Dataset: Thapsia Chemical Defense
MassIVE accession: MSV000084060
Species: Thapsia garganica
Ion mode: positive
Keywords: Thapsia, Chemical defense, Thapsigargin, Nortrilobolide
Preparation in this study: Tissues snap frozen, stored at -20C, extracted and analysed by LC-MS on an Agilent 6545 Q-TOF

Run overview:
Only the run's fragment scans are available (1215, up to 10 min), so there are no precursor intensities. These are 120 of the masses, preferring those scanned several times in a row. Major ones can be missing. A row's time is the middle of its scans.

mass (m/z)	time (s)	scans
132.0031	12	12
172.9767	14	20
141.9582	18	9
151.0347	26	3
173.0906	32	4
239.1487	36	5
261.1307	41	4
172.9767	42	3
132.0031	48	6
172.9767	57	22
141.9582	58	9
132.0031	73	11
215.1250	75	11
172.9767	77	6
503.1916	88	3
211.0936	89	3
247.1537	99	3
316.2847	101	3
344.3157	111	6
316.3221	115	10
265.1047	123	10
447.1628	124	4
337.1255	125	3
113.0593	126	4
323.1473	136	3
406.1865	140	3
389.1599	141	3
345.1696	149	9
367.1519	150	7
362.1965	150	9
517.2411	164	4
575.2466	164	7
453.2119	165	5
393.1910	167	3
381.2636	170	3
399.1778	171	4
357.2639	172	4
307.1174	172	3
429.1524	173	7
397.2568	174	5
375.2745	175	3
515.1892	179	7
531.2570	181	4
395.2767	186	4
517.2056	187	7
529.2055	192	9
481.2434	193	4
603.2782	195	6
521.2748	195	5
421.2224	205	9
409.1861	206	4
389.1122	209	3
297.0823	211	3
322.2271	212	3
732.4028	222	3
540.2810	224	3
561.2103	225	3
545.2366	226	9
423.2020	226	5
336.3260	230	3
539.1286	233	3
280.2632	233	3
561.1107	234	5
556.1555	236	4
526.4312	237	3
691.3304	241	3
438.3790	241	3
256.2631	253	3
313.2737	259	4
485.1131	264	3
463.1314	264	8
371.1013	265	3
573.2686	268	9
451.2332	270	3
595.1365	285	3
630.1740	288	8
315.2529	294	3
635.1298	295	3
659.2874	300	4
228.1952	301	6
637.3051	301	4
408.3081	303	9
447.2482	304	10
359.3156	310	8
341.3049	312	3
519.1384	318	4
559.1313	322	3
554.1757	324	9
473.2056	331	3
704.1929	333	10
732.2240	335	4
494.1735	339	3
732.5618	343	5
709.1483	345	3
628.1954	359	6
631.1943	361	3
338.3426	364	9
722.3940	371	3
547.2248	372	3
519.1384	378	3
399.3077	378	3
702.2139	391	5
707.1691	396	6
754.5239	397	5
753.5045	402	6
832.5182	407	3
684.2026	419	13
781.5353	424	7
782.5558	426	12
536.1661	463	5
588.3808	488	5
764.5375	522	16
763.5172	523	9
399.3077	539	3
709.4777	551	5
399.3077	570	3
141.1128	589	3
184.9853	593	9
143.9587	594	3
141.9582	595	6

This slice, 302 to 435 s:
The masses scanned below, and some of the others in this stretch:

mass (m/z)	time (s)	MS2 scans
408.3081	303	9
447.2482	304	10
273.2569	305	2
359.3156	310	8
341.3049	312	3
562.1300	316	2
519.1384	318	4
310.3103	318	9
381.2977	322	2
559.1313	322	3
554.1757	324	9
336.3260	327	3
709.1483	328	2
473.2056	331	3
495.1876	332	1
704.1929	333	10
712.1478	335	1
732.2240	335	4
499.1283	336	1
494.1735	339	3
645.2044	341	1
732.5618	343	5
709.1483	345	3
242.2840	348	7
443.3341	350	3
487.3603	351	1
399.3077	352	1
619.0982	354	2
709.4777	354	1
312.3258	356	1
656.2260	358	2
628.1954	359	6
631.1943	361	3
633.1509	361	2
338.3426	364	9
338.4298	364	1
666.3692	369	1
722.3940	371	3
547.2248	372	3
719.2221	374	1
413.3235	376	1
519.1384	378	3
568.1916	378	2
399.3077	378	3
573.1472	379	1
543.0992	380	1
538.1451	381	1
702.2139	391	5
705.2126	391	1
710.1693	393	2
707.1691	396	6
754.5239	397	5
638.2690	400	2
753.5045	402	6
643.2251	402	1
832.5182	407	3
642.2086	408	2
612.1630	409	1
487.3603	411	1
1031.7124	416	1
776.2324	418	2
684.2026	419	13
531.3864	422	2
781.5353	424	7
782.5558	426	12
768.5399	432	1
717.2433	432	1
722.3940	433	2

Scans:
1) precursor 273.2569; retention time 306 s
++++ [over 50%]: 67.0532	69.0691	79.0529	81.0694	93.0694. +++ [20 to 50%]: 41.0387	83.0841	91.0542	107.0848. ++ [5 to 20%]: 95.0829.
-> Composition C20H33+; not identified further.
Peak formulas, by exact mass: 41.0387: C3H5+ | 67.0532: C5H7+ | 69.0691: C5H9+ | 79.0529: C6H7+ | 81.0694: C6H9+ | 91.0542: C7H7+ | 93.0694: C7H9+ | 107.0848: C8H11+

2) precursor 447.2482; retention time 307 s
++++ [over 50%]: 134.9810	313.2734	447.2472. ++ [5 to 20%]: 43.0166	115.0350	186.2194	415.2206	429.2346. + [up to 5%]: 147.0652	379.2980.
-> Tentatively CCCCCCCCCCCCCCCC(=O)OCC(O)COP(=O)(O)OC or a related isomer (C20H41O7P, [M+Na]+). A better scan would help confirm this.
Peak formulas, by exact mass: 43.0166: C2H3O+ | 134.9810: CH5NaO4P+ | 313.2734: C19H37O3+ | 415.2206: C19H37NaO6P+ (CH4O lost) | 429.2346: C20H39NaO6P+ (H2O lost) | 447.2472: precursor

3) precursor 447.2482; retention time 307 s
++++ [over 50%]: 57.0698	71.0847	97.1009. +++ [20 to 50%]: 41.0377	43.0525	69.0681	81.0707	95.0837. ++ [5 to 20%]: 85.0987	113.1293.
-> Tentatively CCCCCCCCCCCCCCCC(=O)OCC(O)COP(=O)(O)OC or a related isomer (C20H41O7P, [M+Na]+). Likely class: Glycerophospholipids. A better scan would help confirm this.
Peak formulas, by exact mass: 41.0377: C3H5+ | 57.0698: C4H9+ | 71.0847: C5H11+ | 81.0707: C6H9+ | 97.1009: C7H13+

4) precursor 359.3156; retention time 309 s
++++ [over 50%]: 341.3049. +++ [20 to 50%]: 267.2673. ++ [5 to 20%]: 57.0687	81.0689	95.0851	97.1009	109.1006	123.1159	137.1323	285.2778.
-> [M+H]+ of C21H42O4. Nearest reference: MG 18:0; the fit is partial. Class: monoacylglycerol.
Peak formulas, by exact mass: 57.0687: C4H9+ | 81.0689: C6H9+ | 95.0851: C7H11+ | 97.1009: C7H13+ | 109.1006: C8H13+ | 123.1159: C9H15+ | 137.1323: C10H17+ | 267.2673: C18H35O+ (C3H8O3 lost) | 285.2778: C18H37O2+ (C3H6O2 lost) | 341.3049: C21H41O3+ (H2O lost)

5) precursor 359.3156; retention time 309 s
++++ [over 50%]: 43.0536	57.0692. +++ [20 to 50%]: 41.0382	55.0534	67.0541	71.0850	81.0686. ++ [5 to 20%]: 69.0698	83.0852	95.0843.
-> Ion C21H43O4+, likely [M+H]+ of C21H42O4; structure open. Likely class: Glycerolipids.
Peak formulas, by exact mass: 41.0382: C3H5+ | 43.0536: C3H7+ | 55.0534: C4H7+ | 57.0692: C4H9+ | 67.0541: C5H7+ | 69.0698: C5H9+ | 71.0850: C5H11+ | 81.0686: C6H9+ | 83.0852: C6H11+ | 95.0843: C7H11+

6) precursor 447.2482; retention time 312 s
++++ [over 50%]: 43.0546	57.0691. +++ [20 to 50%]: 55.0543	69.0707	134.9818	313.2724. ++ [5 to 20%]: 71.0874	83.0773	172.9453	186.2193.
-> Tentatively CCCCCCCCCCCCCCCC(=O)OCC(O)COP(=O)(O)OC or a related isomer (C20H41O7P, [M+Na]+). A better scan would help confirm this.
Peak formulas, by exact mass: 43.0546: C3H7+ | 55.0543: C4H7+ | 57.0691: C4H9+ | 69.0707: C5H9+ | 134.9818: CH5NaO4P+ | 313.2724: C19H37O3+

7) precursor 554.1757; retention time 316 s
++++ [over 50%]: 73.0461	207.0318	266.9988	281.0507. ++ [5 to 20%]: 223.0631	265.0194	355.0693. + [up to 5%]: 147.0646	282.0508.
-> Likely siloxane background ion.

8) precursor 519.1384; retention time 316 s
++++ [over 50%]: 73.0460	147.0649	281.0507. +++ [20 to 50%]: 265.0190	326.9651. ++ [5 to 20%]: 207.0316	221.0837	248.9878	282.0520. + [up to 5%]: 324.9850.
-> Likely siloxane background ion.

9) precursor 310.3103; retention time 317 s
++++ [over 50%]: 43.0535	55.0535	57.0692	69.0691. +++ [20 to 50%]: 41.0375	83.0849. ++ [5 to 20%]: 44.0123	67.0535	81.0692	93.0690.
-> Tentatively the lipid FA 20:1 amide (C20H39NO, [M+H]+).
Peak formulas, by exact mass: 41.0375: C3H5+ | 43.0535: C3H7+ | 44.0123: CH2NO+ | 55.0535: C4H7+ | 57.0692: C4H9+ | 67.0535: C5H7+ | 69.0691: C5H9+ | 81.0692: C6H9+ | 83.0849: C6H11+ | 93.0690: C7H9+

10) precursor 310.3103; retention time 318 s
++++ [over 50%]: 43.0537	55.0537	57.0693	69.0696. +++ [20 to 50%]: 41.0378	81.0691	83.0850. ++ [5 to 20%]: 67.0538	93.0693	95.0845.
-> Tentatively the lipid FA 20:1 amide (C20H39NO, [M+H]+).
Peak formulas, by exact mass: 41.0378: C3H5+ | 43.0537: C3H7+ | 55.0537: C4H7+ | 57.0693: C4H9+ | 67.0538: C5H7+ | 69.0696: C5H9+ | 81.0691: C6H9+ | 83.0850: C6H11+ | 93.0693: C7H9+ | 95.0845: C7H11+

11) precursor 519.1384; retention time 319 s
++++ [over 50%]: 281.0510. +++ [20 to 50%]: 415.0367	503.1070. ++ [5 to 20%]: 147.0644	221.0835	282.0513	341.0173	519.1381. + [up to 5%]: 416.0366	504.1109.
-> Likely siloxane background ion.

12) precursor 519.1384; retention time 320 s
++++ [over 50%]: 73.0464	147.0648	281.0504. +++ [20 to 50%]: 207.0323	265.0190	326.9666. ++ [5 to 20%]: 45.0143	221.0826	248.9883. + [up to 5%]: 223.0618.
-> Likely siloxane background ion.

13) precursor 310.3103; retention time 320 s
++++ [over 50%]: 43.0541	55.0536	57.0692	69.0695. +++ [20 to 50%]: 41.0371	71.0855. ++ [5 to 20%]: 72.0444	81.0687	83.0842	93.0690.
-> Tentatively the lipid FA 20:1 amide (C20H39NO, [M+H]+).
Peak formulas, by exact mass: 43.0541: C3H7+ | 55.0536: C4H7+ | 57.0692: C4H9+ | 69.0695: C5H9+ | 71.0855: C5H11+ | 72.0444: C3H6NO+ | 81.0687: C6H9+ | 83.0842: C6H11+ | 93.0690: C7H9+

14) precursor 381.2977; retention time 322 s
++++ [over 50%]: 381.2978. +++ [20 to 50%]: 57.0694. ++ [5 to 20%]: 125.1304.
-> Probably MG 18:0, C21H42O4, as [M+Na]+. Another ion of the same compound would help confirm this.
Peak formulas, by exact mass: 57.0694: C4H9+ | 381.2978: precursor

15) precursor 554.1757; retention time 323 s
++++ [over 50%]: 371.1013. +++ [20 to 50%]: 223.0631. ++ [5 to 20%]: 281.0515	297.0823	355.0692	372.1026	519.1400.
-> Likely siloxane background ion.

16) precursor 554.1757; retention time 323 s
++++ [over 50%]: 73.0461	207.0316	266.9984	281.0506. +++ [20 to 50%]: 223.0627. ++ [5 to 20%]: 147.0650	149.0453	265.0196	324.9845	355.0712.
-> Likely siloxane background ion.

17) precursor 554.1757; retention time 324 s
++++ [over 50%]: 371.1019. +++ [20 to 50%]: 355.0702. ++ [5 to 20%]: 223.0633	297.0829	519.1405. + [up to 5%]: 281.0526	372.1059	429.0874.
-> Likely siloxane background ion.

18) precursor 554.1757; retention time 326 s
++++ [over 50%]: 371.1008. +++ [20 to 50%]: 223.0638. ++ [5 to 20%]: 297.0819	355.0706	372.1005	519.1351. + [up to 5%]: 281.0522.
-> Likely siloxane background ion.

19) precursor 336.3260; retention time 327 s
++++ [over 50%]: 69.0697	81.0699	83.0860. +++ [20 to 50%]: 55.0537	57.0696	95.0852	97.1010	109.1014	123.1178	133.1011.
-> Tentatively the lipid FA 22:2 amide (C22H41NO, [M+H]+).
Peak formulas, by exact mass: 55.0537: C4H7+ | 57.0696: C4H9+ | 69.0697: C5H9+ | 81.0699: C6H9+ | 83.0860: C6H11+ | 95.0852: C7H11+ | 97.1010: C7H13+ | 109.1014: C8H13+ | 133.1011: C10H13+

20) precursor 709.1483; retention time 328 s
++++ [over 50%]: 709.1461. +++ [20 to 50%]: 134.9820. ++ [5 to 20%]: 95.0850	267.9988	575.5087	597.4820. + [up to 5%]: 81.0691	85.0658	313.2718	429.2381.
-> Low-mass fragments fit 95.0850 C7H11+.

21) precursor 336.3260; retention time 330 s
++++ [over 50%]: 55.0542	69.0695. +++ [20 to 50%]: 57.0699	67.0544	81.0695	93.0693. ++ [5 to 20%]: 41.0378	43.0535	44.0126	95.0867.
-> Ion C22H42NO+, likely [M+H]+ of C22H41NO; structure open.
Peak formulas, by exact mass: 41.0378: C3H5+ | 43.0535: C3H7+ | 44.0126: CH2NO+ | 55.0542: C4H7+ | 57.0699: C4H9+ | 67.0544: C5H7+ | 69.0695: C5H9+ | 81.0695: C6H9+ | 93.0693: C7H9+

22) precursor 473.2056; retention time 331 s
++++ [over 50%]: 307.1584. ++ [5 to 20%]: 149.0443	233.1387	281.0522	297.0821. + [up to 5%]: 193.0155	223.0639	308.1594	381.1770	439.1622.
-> Candidate ion formulas, none certain: C20H33N4O7S+, score 0.11.

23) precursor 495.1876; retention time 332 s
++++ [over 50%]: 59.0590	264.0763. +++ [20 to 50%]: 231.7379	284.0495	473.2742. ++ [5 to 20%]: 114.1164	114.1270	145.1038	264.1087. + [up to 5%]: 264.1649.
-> Tentative composition C21H38KNaO7P+. Another ion of the same compound would help confirm this.

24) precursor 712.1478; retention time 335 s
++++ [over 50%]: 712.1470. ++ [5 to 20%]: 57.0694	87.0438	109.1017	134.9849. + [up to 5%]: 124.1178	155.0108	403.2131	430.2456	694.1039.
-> Low-mass fragments fit 109.1017 C8H13+, 87.0438 C4H7O2+, 57.0694 C4H9+.

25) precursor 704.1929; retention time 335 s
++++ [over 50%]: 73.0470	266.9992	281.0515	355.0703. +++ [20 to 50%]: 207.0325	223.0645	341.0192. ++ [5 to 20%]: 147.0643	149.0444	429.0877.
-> Not annotated.

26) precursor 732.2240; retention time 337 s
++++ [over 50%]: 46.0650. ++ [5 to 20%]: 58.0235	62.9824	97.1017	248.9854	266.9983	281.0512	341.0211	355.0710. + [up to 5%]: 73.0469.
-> Low-mass fragments fit 97.1017 C7H13+, 46.0650 C2H8N+.

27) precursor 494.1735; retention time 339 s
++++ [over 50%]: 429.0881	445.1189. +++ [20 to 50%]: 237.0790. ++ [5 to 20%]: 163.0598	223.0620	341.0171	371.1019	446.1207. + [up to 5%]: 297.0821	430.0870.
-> Likely siloxane background ion. A better scan would help confirm this.

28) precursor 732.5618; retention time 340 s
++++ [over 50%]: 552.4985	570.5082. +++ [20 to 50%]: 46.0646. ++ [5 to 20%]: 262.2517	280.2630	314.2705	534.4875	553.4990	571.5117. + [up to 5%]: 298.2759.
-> Tentatively the lipid HexCer 34:1;O4 (C40H77NO10, [M+H]+).
Peak formulas, by exact mass: 46.0646: C2H8N+ | 262.2517: C18H32N+ | 280.2630: C18H34NO+ | 314.2705: C18H36NO3+ | 534.4875: C34H64NO3+ | 552.4985: C34H66NO4+ | 570.5082: C34H68NO5+

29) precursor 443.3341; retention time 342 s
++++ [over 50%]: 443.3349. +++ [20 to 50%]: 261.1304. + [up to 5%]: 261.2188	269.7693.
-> Tentative composition C23H48NaO6+.
Chance of each structure for C23H48O6 [M+Na]+: 0.34 2-[2-[2-[2-(2-tridecoxyethoxy)ethoxy]ethoxy]ethoxy]ethanol, CCCCCCCCCCCCCOCCOCCOCCOCCOCCO | 0.66 not listed
Peak formulas, by exact mass: 261.1304: C10H22NaO6+ | 443.3349: precursor

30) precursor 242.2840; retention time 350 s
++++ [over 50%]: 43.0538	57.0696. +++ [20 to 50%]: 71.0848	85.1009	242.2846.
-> Composition C16H36N+; not identified further. Likely class: Organonitrogen compounds.
Peak formulas, by exact mass: 43.0538: C3H7+ | 57.0696: C4H9+ | 71.0848: C5H11+ | 85.1009: C6H13+ | 242.2846: precursor

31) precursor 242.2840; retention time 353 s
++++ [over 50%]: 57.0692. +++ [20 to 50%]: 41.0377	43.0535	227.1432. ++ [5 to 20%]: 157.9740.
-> Composition C16H36N+; not identified further. Likely class: Organonitrogen compounds.
Peak formulas, by exact mass: 41.0377: C3H5+ | 43.0535: C3H7+ | 57.0692: C4H9+

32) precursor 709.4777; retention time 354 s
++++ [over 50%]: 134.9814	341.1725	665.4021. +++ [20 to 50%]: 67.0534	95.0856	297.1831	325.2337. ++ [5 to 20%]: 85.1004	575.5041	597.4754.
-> [M+Na]+ of C38H71O8P; probably CCCCCC=CCC=CCCCCCCCC(=O)OC(COC(=O)CCCCCCCCCCCCCCC)COP(=O)(O)OC or a near isomer. Likely class: Glycerophospholipids. A better scan would help confirm this.
Chance of each structure for C38H71O8P [M+Na]+: 0.23 CCCCCC=CCC=CCCCCCCCC(=O)OC(COC(=O)CCCCCCCCCCCCCCC)COP(=O)(O)OC | 0.10 CCCC=CCC=CCCCCCCCC(=O)OC(COC(=O)CCCCCCCCCCCCCCCCC)COP(=O)(O)OC | 0.06 CCCCCCC=CCC=CCCCCCCCC(=O)OC(COC(=O)CCCCCCCCCCCCCC)COP(=O)(O)OC | 0.05 CCCCCC=CCC=CCCCCCCCCCC(=O)OC(COC(=O)CCCCCCCCCCCCC)COP(=O)(O)OC | 0.04 CCCCCCC=CCC=CCCCCCCCCCC(=O)OC(COC(=O)CCCCCCCCCCCC)COP(=O)(O)OC | 0.52 not listed
Peak formulas, by exact mass: 67.0534: C5H7+ | 85.1004: C6H13+ | 95.0856: C7H11+ | 134.9814: CH5NaO4P+ | 325.2337: C17H34NaO4+ | 575.5041: C37H67O4+

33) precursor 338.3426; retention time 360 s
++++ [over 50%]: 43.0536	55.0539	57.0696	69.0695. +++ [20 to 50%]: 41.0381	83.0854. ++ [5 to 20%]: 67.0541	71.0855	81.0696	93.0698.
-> Composition C22H44NO+; not identified further. Likely class: Fatty Acyls.
Peak formulas, by exact mass: 41.0381: C3H5+ | 43.0536: C3H7+ | 55.0539: C4H7+ | 57.0696: C4H9+ | 67.0541: C5H7+ | 69.0695: C5H9+ | 71.0855: C5H11+ | 81.0696: C6H9+ | 83.0854: C6H11+ | 93.0698: C7H9+

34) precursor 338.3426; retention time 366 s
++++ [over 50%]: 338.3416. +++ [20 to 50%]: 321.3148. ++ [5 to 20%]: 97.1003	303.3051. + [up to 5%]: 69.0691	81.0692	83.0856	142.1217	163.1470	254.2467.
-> Ion C22H44NO+, likely [M+H]+ of C22H43NO; structure open. Likely class: Fatty Acyls.
Peak formulas, by exact mass: 69.0691: C5H9+ | 81.0692: C6H9+ | 83.0856: C6H11+ | 97.1003: C7H13+ | 142.1217: C8H16NO+ | 163.1470: C12H19+ | 254.2467: C16H32NO+ (C6H12 lost) | 303.3051: C22H39+ (H2O + NH3 lost) | 321.3148: C22H41O+ (NH3 lost) | 338.3416: precursor

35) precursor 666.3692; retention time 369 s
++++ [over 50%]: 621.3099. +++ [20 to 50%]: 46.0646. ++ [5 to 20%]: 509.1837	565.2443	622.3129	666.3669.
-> Mass differences fit C2H7N to 621.3099. Low-mass fragments fit 46.0646 C2H8N+.

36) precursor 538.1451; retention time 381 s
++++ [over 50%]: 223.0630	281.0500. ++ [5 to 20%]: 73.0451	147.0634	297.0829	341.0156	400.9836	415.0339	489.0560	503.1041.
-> Likely siloxane background ion.

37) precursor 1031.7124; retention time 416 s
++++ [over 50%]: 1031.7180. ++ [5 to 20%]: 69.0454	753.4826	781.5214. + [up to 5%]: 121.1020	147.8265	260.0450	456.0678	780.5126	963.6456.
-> Mass differences fit C5H8 to 963.6456. Low-mass fragments fit 121.1020 C9H13+, 69.0454 C3H5N2+.

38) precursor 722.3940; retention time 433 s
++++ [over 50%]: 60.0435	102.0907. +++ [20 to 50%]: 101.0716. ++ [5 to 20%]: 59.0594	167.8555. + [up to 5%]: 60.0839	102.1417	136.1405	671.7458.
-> Low-mass fragments fit 101.0716 C4H9N2O+, 60.0435 C2H6NO+, 59.0594 C2H7N2+.

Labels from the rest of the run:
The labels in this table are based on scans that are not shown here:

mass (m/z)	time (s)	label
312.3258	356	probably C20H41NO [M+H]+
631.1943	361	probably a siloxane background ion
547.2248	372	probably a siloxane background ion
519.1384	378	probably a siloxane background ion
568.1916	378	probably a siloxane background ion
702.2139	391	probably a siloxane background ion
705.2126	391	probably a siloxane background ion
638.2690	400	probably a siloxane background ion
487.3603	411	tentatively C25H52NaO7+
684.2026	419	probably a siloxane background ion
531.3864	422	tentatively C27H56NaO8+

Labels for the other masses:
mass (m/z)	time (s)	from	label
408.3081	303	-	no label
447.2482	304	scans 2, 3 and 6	tentatively CCCCCCCCCCCCCCCC(=O)OCC(O)COP(=O)(O)OC or an isomer, C20H41O7P [M+Na]+
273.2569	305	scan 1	C20H33+
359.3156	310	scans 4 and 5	tentatively MG 18:0 or an isomer, C21H42O4 [M+H]+
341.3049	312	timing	probably [M+H-H2O]+ of the molecule that gives 359.3156 (tentatively MG 18:0 or an isomer)
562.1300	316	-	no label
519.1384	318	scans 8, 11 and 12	probably a siloxane background ion
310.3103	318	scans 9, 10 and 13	tentatively FA 20:1 amide, C20H39NO [M+H]+
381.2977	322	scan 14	likely MG 18:0, C21H42O4 [M+Na]+
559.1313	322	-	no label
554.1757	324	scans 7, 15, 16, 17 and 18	probably a siloxane background ion
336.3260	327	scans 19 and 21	tentatively FA 22:2 amide, C22H41NO [M+H]+, usually a lab contaminant
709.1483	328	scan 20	no label
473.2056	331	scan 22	no label
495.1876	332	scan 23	tentatively C21H38KNaO7P+
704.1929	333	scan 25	no label
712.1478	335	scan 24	no label
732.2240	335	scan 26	no label
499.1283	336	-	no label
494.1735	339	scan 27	probably a siloxane background ion
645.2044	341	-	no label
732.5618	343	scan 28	tentatively HexCer 34:1;O4, C40H77NO10 [M+H]+
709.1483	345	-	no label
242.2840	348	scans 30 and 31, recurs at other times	C16H36N+ (perhaps background, or a peak's tail)
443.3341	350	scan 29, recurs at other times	tentatively C23H48NaO6+ (perhaps background, or a peak's tail)
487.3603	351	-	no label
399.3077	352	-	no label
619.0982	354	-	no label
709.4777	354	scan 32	likely CCCCCC=CCC=CCCCCCCCC(=O)OC(COC(=O)CCCCCCCCCCCCCCC)COP(=O)(O)OC or an isomer, C38H71O8P [M+Na]+
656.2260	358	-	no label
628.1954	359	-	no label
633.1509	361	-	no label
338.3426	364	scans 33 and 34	probably C22H43NO [M+H]+
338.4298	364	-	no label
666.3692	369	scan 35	no label
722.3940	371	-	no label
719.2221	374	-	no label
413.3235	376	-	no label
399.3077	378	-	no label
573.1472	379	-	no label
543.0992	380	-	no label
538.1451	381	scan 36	probably a siloxane background ion
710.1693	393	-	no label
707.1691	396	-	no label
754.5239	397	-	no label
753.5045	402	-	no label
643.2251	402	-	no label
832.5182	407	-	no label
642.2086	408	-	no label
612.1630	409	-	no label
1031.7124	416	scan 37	no label
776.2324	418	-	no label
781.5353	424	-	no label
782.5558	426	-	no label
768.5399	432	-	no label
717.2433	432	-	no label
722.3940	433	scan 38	no label

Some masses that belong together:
- At 310 s, 2 masses probably come from one molecule, tentatively MG 18:0 or an isomer (C21H42O4): 359.3156 [M+H]+ and 341.3049 [M+H-H2O]+.